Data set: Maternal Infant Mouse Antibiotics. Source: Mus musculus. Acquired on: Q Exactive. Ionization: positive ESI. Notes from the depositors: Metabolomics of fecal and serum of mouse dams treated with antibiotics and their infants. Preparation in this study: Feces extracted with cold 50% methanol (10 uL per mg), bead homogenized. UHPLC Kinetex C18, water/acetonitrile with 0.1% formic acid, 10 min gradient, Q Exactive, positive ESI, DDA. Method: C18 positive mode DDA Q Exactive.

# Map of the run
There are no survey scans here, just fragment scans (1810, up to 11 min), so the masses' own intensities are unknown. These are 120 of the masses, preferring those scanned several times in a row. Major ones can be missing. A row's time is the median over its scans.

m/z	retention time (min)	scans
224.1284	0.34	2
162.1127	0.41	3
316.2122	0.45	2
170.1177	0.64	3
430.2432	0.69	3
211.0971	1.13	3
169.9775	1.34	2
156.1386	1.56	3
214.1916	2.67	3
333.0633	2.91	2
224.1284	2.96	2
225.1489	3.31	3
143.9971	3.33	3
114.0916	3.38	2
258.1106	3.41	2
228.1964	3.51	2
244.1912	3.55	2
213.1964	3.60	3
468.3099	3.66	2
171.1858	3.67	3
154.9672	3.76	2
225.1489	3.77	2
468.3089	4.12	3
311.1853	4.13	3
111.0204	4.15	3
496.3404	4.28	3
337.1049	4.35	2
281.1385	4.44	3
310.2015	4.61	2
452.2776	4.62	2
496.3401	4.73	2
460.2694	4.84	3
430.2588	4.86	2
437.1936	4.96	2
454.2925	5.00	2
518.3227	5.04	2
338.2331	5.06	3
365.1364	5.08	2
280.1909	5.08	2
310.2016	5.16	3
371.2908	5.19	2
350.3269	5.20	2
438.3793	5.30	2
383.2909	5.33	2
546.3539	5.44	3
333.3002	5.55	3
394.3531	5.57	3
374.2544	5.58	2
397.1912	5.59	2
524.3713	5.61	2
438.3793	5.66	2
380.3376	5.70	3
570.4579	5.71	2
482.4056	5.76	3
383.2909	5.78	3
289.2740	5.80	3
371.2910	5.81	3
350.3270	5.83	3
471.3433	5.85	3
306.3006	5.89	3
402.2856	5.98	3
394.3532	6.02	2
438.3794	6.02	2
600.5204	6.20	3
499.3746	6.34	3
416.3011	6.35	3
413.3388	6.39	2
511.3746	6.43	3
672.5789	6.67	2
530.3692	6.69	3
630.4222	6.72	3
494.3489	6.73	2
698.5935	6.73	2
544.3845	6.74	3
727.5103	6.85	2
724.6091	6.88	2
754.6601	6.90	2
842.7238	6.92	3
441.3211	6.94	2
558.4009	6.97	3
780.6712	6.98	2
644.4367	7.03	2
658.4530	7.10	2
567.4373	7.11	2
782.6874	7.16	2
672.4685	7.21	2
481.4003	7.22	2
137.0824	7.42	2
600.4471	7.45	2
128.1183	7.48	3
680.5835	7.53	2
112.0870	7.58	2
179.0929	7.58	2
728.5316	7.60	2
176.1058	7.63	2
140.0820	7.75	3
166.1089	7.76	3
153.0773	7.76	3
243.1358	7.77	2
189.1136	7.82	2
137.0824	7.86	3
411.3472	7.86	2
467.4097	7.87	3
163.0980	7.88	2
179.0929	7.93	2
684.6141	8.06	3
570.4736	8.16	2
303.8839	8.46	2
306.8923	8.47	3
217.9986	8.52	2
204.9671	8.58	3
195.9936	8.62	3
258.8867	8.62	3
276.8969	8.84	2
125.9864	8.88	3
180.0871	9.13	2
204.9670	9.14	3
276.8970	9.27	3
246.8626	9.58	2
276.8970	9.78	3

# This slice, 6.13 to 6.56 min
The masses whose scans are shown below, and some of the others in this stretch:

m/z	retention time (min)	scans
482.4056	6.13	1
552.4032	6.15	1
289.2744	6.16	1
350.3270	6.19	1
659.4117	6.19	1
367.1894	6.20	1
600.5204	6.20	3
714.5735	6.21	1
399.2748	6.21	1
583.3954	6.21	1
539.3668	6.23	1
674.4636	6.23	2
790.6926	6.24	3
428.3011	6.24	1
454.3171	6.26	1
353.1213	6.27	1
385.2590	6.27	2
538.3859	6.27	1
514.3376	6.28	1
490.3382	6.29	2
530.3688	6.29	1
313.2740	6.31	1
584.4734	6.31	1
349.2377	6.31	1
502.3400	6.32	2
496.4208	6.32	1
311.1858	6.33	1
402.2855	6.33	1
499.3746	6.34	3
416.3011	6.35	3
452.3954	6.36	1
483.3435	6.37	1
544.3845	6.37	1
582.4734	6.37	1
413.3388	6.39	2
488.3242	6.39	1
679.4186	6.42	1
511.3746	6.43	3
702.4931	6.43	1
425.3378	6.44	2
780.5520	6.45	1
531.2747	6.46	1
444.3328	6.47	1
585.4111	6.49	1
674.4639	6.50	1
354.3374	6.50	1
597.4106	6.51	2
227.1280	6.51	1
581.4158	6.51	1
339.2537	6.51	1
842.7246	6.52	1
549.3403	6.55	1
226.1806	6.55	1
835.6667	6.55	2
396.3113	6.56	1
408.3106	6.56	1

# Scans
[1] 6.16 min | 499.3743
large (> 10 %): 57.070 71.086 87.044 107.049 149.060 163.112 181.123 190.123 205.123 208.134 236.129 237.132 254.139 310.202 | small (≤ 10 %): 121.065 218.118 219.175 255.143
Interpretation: Ion formula probably C27H51N2O6+. This spectrum alone may not be enough to confirm it.
Peaks:
- m/z 310.202 C17H28NO4+ (loss of C10H23NO2)
- m/z 254.139 C13H20NO4+
- m/z 236.129 C13H18NO3+
- m/z 219.175 C15H23O+
- m/z 218.118 C13H16NO2+
- m/z 208.134 C12H18NO2+
- m/z 205.123 C13H17O2+
- m/z 190.123 C12H16NO+
- m/z 181.123 C11H17O2+
- m/z 163.112 C11H15O+
- m/z 149.060 C9H9O2+
- m/z 121.065 C8H9O+
- m/z 107.049 C7H7O+
- m/z 87.044 C4H7O2+
- m/z 71.086 C5H11+
- m/z 57.070 C4H9+

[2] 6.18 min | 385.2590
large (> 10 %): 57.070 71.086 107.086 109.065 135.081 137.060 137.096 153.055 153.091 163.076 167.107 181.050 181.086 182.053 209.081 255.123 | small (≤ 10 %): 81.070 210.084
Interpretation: C21H37O6+; most likely C21H36O6 as [M+H]+. No structure assigned.
Ranked candidates for C21H36O6 [M+H]+:
- tributyl cyclohexane-1,2,3-tricarboxylate, CCCCOC(=O)C1CCCC(C(=O)OCCCC)C1C(=O)OCCCC, p=0.05
- tributyl cyclohexane-1,2,4-tricarboxylate, CCCCOC(=O)C1CCC(C(=O)OCCCC)C(C(=O)OCCCC)C1, p=0.04
- tributyl cyclohexane-1,3,5-tricarboxylate, CCCCOC(=O)C1CC(C(=O)OCCCC)CC(C(=O)OCCCC)C1, p=0.03
- none of these, p=0.88
Peaks:
- m/z 255.123 C13H19O5+ (loss of C8H18O)
- m/z 209.081 C11H13O4+
- m/z 181.086 C10H13O3+
- m/z 181.050 C9H9O4+
- m/z 167.107 C10H15O2+
- m/z 163.076 C10H11O2+
- m/z 153.091 C9H13O2+
- m/z 153.055 C8H9O3+
- m/z 137.096 C9H13O+
- m/z 137.060 C8H9O2+
- m/z 135.081 C9H11O+
- m/z 109.065 C7H9O+
- m/z 107.086 C8H11+
- m/z 81.070 C6H9+
- m/z 71.086 C5H11+
- m/z 57.070 C4H9+

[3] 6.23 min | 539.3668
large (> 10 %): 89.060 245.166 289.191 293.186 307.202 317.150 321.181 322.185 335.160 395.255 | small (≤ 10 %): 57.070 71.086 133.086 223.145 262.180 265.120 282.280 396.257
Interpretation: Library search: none. Formula: undetermined. Small ions: 133.086 C6H13O3+, 89.060 C4H9O2+, 71.086 C5H11+, 57.070 C4H9+. Commonly read as 89.060 (polyethylene glycol unit), though other structures fit.

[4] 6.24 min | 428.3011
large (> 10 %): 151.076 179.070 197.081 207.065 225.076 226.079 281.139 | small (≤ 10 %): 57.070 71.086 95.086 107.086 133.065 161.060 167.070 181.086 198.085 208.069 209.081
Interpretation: C23H42NO6+; most likely C23H38O6 as [M+NH4]+. No structure assigned.
Peaks:
- m/z 225.076 C11H13O5+
- m/z 207.065 C11H11O4+
- m/z 197.081 C10H13O4+
- m/z 179.070 C10H11O3+
- m/z 161.060 C10H9O2+
- m/z 151.076 C9H11O2+
- m/z 71.086 C5H11+
- m/z 57.070 C4H9+

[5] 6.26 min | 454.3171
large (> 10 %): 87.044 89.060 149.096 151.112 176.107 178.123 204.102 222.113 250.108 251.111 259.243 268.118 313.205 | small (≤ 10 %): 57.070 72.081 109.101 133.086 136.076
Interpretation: Ion formula probably C25H44NO6+. Another ion of the same compound would help confirm this.
Peaks:
- m/z 268.118 C13H18NO5+ (loss of C12H26O)
- m/z 259.243 C19H31+ (loss of C6H13NO6)
- m/z 222.113 C12H16NO3+
- m/z 204.102 C12H14NO2+
- m/z 178.123 C11H16NO+
- m/z 176.107 C11H14NO+
- m/z 151.112 C10H15O+
- m/z 149.096 C10H13O+
- m/z 136.076 C8H10NO+
- m/z 109.101 C8H13+
- m/z 87.044 C4H7O2+
- m/z 72.081 C4H10N+
- m/z 57.070 C4H9+

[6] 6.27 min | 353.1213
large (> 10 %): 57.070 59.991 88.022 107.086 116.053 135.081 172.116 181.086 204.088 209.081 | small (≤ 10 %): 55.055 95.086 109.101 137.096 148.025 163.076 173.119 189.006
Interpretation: Ion formula probably C15H22NaO8+. This spectrum alone may not be enough to confirm it. Some main peaks are unassigned, so the spectrum may be mixed.

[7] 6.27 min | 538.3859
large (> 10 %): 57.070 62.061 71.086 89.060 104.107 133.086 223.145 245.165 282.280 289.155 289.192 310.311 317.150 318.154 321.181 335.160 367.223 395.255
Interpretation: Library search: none. Ranked ion formulas (unconfirmed): C29H52N3O6+, score 0.46. Small ions: 133.086 C6H13O3+, 104.107 C5H14NO+, 89.060 C4H9O2+, 71.086 C5H11+, 62.061 C2H8NO+, 57.070 C4H9+. Commonly read as 133.086 (polyethylene glycol unit), 104.107 (choline), 89.060 (polyethylene glycol unit), though other structures fit.

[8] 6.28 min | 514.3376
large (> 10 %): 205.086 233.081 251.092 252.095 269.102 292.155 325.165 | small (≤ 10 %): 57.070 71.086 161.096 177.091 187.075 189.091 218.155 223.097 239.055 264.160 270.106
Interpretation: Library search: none. Formula: undetermined. Small ions: 71.086 C5H11+, 57.070 C4H9+.

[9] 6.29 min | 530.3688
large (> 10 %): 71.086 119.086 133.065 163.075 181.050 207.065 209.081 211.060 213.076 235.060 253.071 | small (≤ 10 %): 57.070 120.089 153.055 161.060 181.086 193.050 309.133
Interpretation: Ion formula probably C28H52NO8+.
Peaks:
- m/z 253.071 C12H13O6+
- m/z 235.060 C12H11O5+
- m/z 213.076 C10H13O5+
- m/z 211.060 C10H11O5+
- m/z 209.081 C11H13O4+
- m/z 207.065 C11H11O4+
- m/z 193.050 C10H9O4+
- m/z 181.086 C10H13O3+
- m/z 181.050 C9H9O4+
- m/z 163.075 C10H11O2+
- m/z 161.060 C10H9O2+
- m/z 153.055 C8H9O3+
- m/z 133.065 C9H9O+
- m/z 119.086 C9H11+
- m/z 71.086 C5H11+
- m/z 57.070 C4H9+

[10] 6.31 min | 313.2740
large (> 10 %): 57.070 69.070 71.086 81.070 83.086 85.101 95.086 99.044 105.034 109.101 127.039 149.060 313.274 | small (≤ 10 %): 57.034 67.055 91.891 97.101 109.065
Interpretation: Ion formula C19H37O3+; adduct and structure open.

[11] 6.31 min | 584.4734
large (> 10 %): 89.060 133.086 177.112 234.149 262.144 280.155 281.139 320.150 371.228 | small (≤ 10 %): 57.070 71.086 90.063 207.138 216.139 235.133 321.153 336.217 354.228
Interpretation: Ion formula C30H66NO9+; adduct and structure open. Likely class: Organooxygen compounds.
Peaks:
- m/z 371.228 C16H35O9+
- m/z 235.133 C14H19O3+
- m/z 234.149 C14H20NO2+
- m/z 216.139 C14H18NO+
- m/z 207.138 C13H19O2+
- m/z 177.112 C8H17O4+
- m/z 133.086 C6H13O3+
- m/z 89.060 C4H9O2+
- m/z 71.086 C5H11+
- m/z 57.070 C4H9+

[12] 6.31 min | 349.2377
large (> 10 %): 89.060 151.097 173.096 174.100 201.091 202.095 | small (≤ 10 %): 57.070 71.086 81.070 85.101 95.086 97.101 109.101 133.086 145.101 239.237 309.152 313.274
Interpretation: C21H33O4+; most likely C21H32O4 as [M+H]+. No structure assigned. Some main peaks are unassigned, so the spectrum may be mixed.

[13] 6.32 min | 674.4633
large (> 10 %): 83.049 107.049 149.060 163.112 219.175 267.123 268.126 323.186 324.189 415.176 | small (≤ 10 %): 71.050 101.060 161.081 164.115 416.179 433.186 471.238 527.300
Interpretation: [M+NH4]+ of C39H60O8, probably CC(C)(C)c1cc(CCC(=O)OCC(CO)(CO)COC(=O)CCc2cc(C(C)(C)C)c(O)c(C(C)(C)C)c2)cc(C(C)(C)C)c1O. Likely class: Benzene and substituted derivatives.
Ranked candidates for C39H60O8 [M+NH4]+:
- CC(C)(C)c1cc(CCC(=O)OCC(CO)(CO)COC(=O)CCc2cc(C(C)(C)C)c(O)c(C(C)(C)C)c2)cc(C(C)(C)C)c1O, p=0.75
- none of these, p=0.25
Peaks:
- m/z 433.186 C23H29O8+
- m/z 323.186 C18H27O5+
- m/z 267.123 C14H19O5+
- m/z 219.175 C15H23O+ (piece *Cc1cc(C(C)(C)C)c(O)c(C(C)(C)C)c1)
- m/z 163.112 C11H15O+
- m/z 161.081 C7H13O4+
- m/z 149.060 C9H9O2+
- m/z 107.049 C7H7O+ hydroxybenzyl
- m/z 101.060 C5H9O2+
- m/z 83.049 C5H7O+
- m/z 71.050 C4H7O+

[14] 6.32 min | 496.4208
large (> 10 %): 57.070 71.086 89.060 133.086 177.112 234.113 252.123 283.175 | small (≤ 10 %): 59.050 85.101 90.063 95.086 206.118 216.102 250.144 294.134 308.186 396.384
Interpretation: C26H58NO7+; most likely C26H54O7 as [M+NH4]+. No structure assigned.
Ranked candidates for C26H54O7 [M+NH4]+:
- 3,6,9,12,15,18-Hexaoxadotriacontan-1-ol, CCCCCCCCCCCCCCOCCOCCOCCOCCOCCOCCO, p=0.16
- CCCCCCCCCCCCC(C)OCCOCCOCCOCCOCCOCCO (in silico), p=0.07
- none of these, p=0.77
Peaks:
- m/z 396.384 C25H50NO2+
- m/z 283.175 C12H27O7+
- m/z 95.086 C7H11+
- m/z 71.086 C5H11+
- m/z 59.050 C3H7O+
- m/z 57.070 C4H9+

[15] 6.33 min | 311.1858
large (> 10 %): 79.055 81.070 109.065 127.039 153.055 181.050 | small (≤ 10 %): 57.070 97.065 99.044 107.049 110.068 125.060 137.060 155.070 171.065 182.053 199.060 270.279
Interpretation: C17H27O5+; most likely C17H26O5 as [M+H]+. No structure assigned.
Ranked candidates for C17H26O5 [M+H]+:
- CC(C)COC(=O)C1=C(C(=O)OCC(C)C)C2(C)CCC1O2, p=0.11
- dibutyl 3-oxatricyclo[3.2.1.02,4]octane-6,7-dicarboxylate, CCCCOC(=O)C1C2CC(C3OC23)C1C(=O)OCCCC, p=0.05
- none of these, p=0.84
Peaks:
- m/z 181.050 C9H9O4+ (loss of C8H18O)
- m/z 171.065 C8H11O4+ (loss of C9H16O)
- m/z 155.070 C8H11O3+ (loss of C9H16O2)
- m/z 153.055 C8H9O3+ (loss of C9H18O2)
- m/z 137.060 C8H9O2+ (loss of C9H18O3)
- m/z 127.039 C6H7O3+ (loss of C11H20O2)
- m/z 125.060 C7H9O2+ (loss of C10H18O3)
- m/z 109.065 C7H9O+
- m/z 99.044 C5H7O2+
- m/z 97.065 C6H9O+
- m/z 81.070 C6H9+
- m/z 79.055 C6H7+
- m/z 57.070 C4H9+

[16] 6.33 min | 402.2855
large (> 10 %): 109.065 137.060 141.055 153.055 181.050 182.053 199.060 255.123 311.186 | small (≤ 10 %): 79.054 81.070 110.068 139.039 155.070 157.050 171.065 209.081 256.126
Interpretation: Elutes with scan 2, and the two masses fit one molecule, C21H36O6, as [M+H]+ there and [M+NH4]+ here. So this ion is probably C21H40NO6+.
Ranked candidates for C21H36O6 [M+NH4]+:
- tributyl cyclohexane-1,2,4-tricarboxylate, CCCCOC(=O)C1CCC(C(=O)OCCCC)C(C(=O)OCCCC)C1, p=0.22
- tributyl cyclohexane-1,2,3-tricarboxylate, CCCCOC(=O)C1CCCC(C(=O)OCCCC)C1C(=O)OCCCC, p=0.13
- tributyl cyclohexane-1,3,5-tricarboxylate, CCCCOC(=O)C1CC(C(=O)OCCCC)CC(C(=O)OCCCC)C1, p=0.11
- tris(2-methylpropyl) cyclohexane-1,2,3-tricarboxylate, CC(C)COC(=O)C1CCCC(C(=O)OCC(C)C)C1C(=O)OCC(C)C, p=0.09
- tris(2-methylpropyl) cyclohexane-1,3,5-tricarboxylate, CC(C)COC(=O)C1CC(C(=O)OCC(C)C)CC(C(=O)OCC(C)C)C1, p=0.07
- none of these, p=0.38
Peaks:
- m/z 199.060 C9H11O5+
- m/z 181.050 C9H9O4+
- m/z 157.050 C7H9O4+
- m/z 155.070 C8H11O3+
- m/z 153.055 C8H9O3+
- m/z 141.055 C7H9O3+
- m/z 139.039 C7H7O3+
- m/z 137.060 C8H9O2+
- m/z 109.065 C7H9O+

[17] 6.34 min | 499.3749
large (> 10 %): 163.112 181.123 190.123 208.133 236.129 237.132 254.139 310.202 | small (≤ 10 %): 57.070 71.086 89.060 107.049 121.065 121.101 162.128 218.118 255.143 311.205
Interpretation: Ion formula probably C27H51N2O6+.
Peaks:
- m/z 310.202 C17H28NO4+ (loss of C10H23NO2)
- m/z 254.139 C13H20NO4+
- m/z 236.129 C13H18NO3+
- m/z 218.118 C13H16NO2+
- m/z 208.133 C12H18NO2+
- m/z 190.123 C12H16NO+
- m/z 181.123 C11H17O2+
- m/z 163.112 C11H15O+
- m/z 162.128 C11H16N+
- m/z 107.049 C7H7O+
- m/z 71.086 C5H11+

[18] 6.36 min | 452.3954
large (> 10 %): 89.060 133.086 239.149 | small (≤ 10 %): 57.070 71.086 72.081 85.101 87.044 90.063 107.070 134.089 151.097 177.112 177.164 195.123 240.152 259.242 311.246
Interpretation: [M+NH4]+ of C24H50O6; probably CCCCCCCCCCCCCCOCCOCCOCCOCCOCCO or a near isomer. Likely class: Organooxygen compounds.
Peaks:
- m/z 239.149 C10H23O6+
- m/z 151.097 C6H15O4+
- m/z 71.086 C5H11+
- m/z 57.070 C4H9+

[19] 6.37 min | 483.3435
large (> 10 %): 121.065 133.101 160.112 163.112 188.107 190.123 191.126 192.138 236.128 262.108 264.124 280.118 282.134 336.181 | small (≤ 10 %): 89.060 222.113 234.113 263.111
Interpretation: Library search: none. Ranked ion formulas (unconfirmed): C26H47N2O6+, score 0.40. Small ions: 163.112 C11H15O+, 160.112 C11H14N+, 133.101 C10H13+, 121.065 C8H9O+, 89.060 C4H9O2+.

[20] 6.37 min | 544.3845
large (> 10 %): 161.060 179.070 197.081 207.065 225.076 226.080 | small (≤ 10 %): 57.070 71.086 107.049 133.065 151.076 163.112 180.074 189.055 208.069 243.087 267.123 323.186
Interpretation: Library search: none. Formula: undetermined. Small ions: 151.076 C9H11O2+, 71.086 C5H11+.

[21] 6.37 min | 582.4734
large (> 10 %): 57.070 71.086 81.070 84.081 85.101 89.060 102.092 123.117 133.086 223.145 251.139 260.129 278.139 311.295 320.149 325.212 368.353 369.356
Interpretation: Ion formula probably C34H64NO6+.
Peaks:
- m/z 368.353 C23H46NO2+
- m/z 311.295 C20H39O2+
- m/z 278.139 C15H20NO4+
- m/z 260.129 C15H18NO3+
- m/z 123.117 C9H15+
- m/z 102.092 C5H12NO+
- m/z 85.101 C6H13+
- m/z 84.081 C5H10N+
- m/z 81.070 C6H9+
- m/z 71.086 C5H11+
- m/z 57.070 C4H9+

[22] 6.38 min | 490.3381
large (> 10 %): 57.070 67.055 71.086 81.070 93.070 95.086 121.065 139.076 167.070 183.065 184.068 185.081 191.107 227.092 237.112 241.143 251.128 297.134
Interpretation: C25H48NO8+; most likely C25H44O8 as [M+NH4]+. No structure assigned.
Peaks:
- m/z 251.128 C14H19O4+
- m/z 241.143 C13H21O4+
- m/z 237.112 C13H17O4+
- m/z 227.092 C11H15O5+
- m/z 191.107 C12H15O2+
- m/z 185.081 C9H13O4+
- m/z 183.065 C9H11O4+
- m/z 167.070 C9H11O3+
- m/z 139.076 C8H11O2+
- m/z 121.065 C8H9O+
- m/z 95.086 C7H11+
- m/z 93.070 C7H9+
- m/z 81.070 C6H9+
- m/z 71.086 C5H11+
- m/z 67.055 C5H7+
- m/z 57.070 C4H9+

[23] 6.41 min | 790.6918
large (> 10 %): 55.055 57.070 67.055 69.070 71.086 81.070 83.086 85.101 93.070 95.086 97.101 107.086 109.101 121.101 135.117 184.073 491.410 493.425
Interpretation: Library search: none. Formula: undetermined. Small ions: 135.117 C10H15+, 121.101 C9H13+, 109.101 C8H13+, 107.086 C8H11+, 97.101 C7H13+, 95.086 C7H11+, 93.070 C7H9+, 85.101 C6H13+, 83.086 C6H11+, 81.070 C6H9+, 71.086 C5H11+, 69.070 C5H9+, 67.055 C5H7+, 57.070 C4H9+, 55.055 C4H7+.

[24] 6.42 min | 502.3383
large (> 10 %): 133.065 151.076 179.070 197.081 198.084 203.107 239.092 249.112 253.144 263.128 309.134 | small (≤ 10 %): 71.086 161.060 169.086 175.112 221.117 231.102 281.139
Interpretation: Ion formula probably C26H48NO8+.
Peaks:
- m/z 263.128 C15H19O4+
- m/z 253.144 C14H21O4+
- m/z 249.112 C14H17O4+
- m/z 239.092 C12H15O5+
- m/z 231.102 C14H15O3+
- m/z 221.117 C13H17O3+
- m/z 203.107 C13H15O2+
- m/z 197.081 C10H13O4+
- m/z 179.070 C10H11O3+
- m/z 175.112 C12H15O+
- m/z 169.086 C9H13O3+
- m/z 161.060 C10H9O2+
- m/z 151.076 C9H11O2+
- m/z 133.065 C9H9O+
- m/z 71.086 C5H11+

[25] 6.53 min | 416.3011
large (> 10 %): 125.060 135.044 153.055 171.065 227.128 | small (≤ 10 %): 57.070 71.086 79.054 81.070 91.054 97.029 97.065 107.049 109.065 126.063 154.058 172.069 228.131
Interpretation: Ion formula C22H42NO6+; adduct and structure open. Likely class: Carboxylic acids and derivatives.
Peaks:
- m/z 227.128 C12H19O4+ (loss of C10H23NO2)
- m/z 171.065 C8H11O4+
- m/z 153.055 C8H9O3+
- m/z 135.044 C8H7O2+
- m/z 125.060 C7H9O2+
- m/z 71.086 C5H11+
- m/z 57.070 C4H9+

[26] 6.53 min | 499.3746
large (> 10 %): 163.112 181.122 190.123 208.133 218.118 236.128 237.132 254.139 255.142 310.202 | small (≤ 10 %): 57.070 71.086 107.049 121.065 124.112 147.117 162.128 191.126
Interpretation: Ion formula probably C27H51N2O6+.
Peaks:
- m/z 310.202 C17H28NO4+ (loss of C10H23NO2)
- m/z 254.139 C13H20NO4+
- m/z 236.128 C13H18NO3+
- m/z 218.118 C13H16NO2+
- m/z 208.133 C12H18NO2+
- m/z 190.123 C12H16NO+
- m/z 181.122 C11H17O2+
- m/z 163.112 C11H15O+
- m/z 162.128 C11H16N+
- m/z 124.112 C8H14N+
- m/z 107.049 C7H7O+
- m/z 71.086 C5H11+
- m/z 57.070 C4H9+

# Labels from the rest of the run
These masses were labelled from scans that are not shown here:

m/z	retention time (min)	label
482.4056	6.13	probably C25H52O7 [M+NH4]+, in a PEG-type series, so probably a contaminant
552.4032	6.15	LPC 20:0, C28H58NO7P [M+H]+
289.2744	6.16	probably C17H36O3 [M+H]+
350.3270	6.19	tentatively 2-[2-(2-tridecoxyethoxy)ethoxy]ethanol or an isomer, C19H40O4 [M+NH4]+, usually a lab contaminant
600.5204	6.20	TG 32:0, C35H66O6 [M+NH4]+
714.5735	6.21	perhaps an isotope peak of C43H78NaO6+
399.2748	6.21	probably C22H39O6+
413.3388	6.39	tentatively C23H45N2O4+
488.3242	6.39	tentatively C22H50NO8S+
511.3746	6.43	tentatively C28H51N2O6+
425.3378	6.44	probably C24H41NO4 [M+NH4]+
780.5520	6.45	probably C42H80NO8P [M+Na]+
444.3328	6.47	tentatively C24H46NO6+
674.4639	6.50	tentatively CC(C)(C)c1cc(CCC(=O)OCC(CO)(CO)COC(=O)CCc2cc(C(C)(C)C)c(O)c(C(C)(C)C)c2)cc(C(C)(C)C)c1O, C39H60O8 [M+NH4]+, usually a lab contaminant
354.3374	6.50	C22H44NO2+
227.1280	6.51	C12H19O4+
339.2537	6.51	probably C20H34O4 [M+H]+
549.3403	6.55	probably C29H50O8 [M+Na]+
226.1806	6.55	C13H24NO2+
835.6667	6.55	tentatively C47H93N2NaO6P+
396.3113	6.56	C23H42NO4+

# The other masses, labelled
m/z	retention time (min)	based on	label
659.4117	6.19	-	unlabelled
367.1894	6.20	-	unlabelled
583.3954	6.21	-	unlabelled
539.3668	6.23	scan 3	unlabelled
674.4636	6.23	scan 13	likely CC(C)(C)c1cc(CCC(=O)OCC(CO)(CO)COC(=O)CCc2cc(C(C)(C)C)c(O)c(C(C)(C)C)c2)cc(C(C)(C)C)c1O, C39H60O8 [M+NH4]+, usually a lab contaminant
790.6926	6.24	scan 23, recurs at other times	unlabelled (perhaps background, or a peak's tail)
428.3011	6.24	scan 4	probably C23H38O6 [M+NH4]+
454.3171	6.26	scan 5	tentatively C25H44NO6+
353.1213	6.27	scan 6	tentatively C15H22NaO8+ (the spectrum may be mixed)
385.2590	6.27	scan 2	probably C21H36O6 [M+H]+
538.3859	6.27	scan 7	unlabelled
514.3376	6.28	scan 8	unlabelled
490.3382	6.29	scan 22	probably C25H44O8 [M+NH4]+
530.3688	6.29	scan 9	tentatively C28H52NO8+
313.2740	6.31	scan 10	probably C19H37O3+
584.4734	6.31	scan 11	C30H66NO9+
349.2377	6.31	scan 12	probably C21H32O4 [M+H]+ (the spectrum may be mixed)
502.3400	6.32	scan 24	tentatively C26H48NO8+
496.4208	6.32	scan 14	probably C26H54O7 [M+NH4]+
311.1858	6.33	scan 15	probably C17H26O5 [M+H]+
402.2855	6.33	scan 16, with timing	probably [M+NH4]+ of the molecule that gives 385.2590 (C21H36O6)
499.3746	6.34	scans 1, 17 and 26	tentatively C27H51N2O6+
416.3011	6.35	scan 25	C22H42NO6+
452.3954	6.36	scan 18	likely CCCCCCCCCCCCCCOCCOCCOCCOCCOCCO or an isomer, C24H50O6 [M+NH4]+, usually a lab contaminant
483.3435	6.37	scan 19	unlabelled
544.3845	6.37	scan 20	unlabelled
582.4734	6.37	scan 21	tentatively C34H64NO6+
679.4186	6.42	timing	probably [M+Na]+ of the molecule that gives 674.4639 (C39H60O8), usually a lab contaminant
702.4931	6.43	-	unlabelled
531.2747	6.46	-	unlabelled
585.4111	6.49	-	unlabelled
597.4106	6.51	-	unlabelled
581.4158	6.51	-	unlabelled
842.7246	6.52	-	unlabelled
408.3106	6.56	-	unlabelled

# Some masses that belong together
- At 6.27 min, 2 masses probably come from one molecule, C21H36O6: 385.2590 [M+H]+ and 402.2855 [M+NH4]+.
- At 6.50 min, 2 masses probably come from one molecule, tentatively CC(C)(C)c1cc(CCC(=O)OCC(CO)(CO)COC(=O)CCc2cc(C(C)(C)C)c(O)c(C(C)(C)C)c2)cc(C(C)(C)C)c1O (C39H60O8), usually a lab contaminant: 674.4639 [M+NH4]+ and 679.4186 [M+Na]+.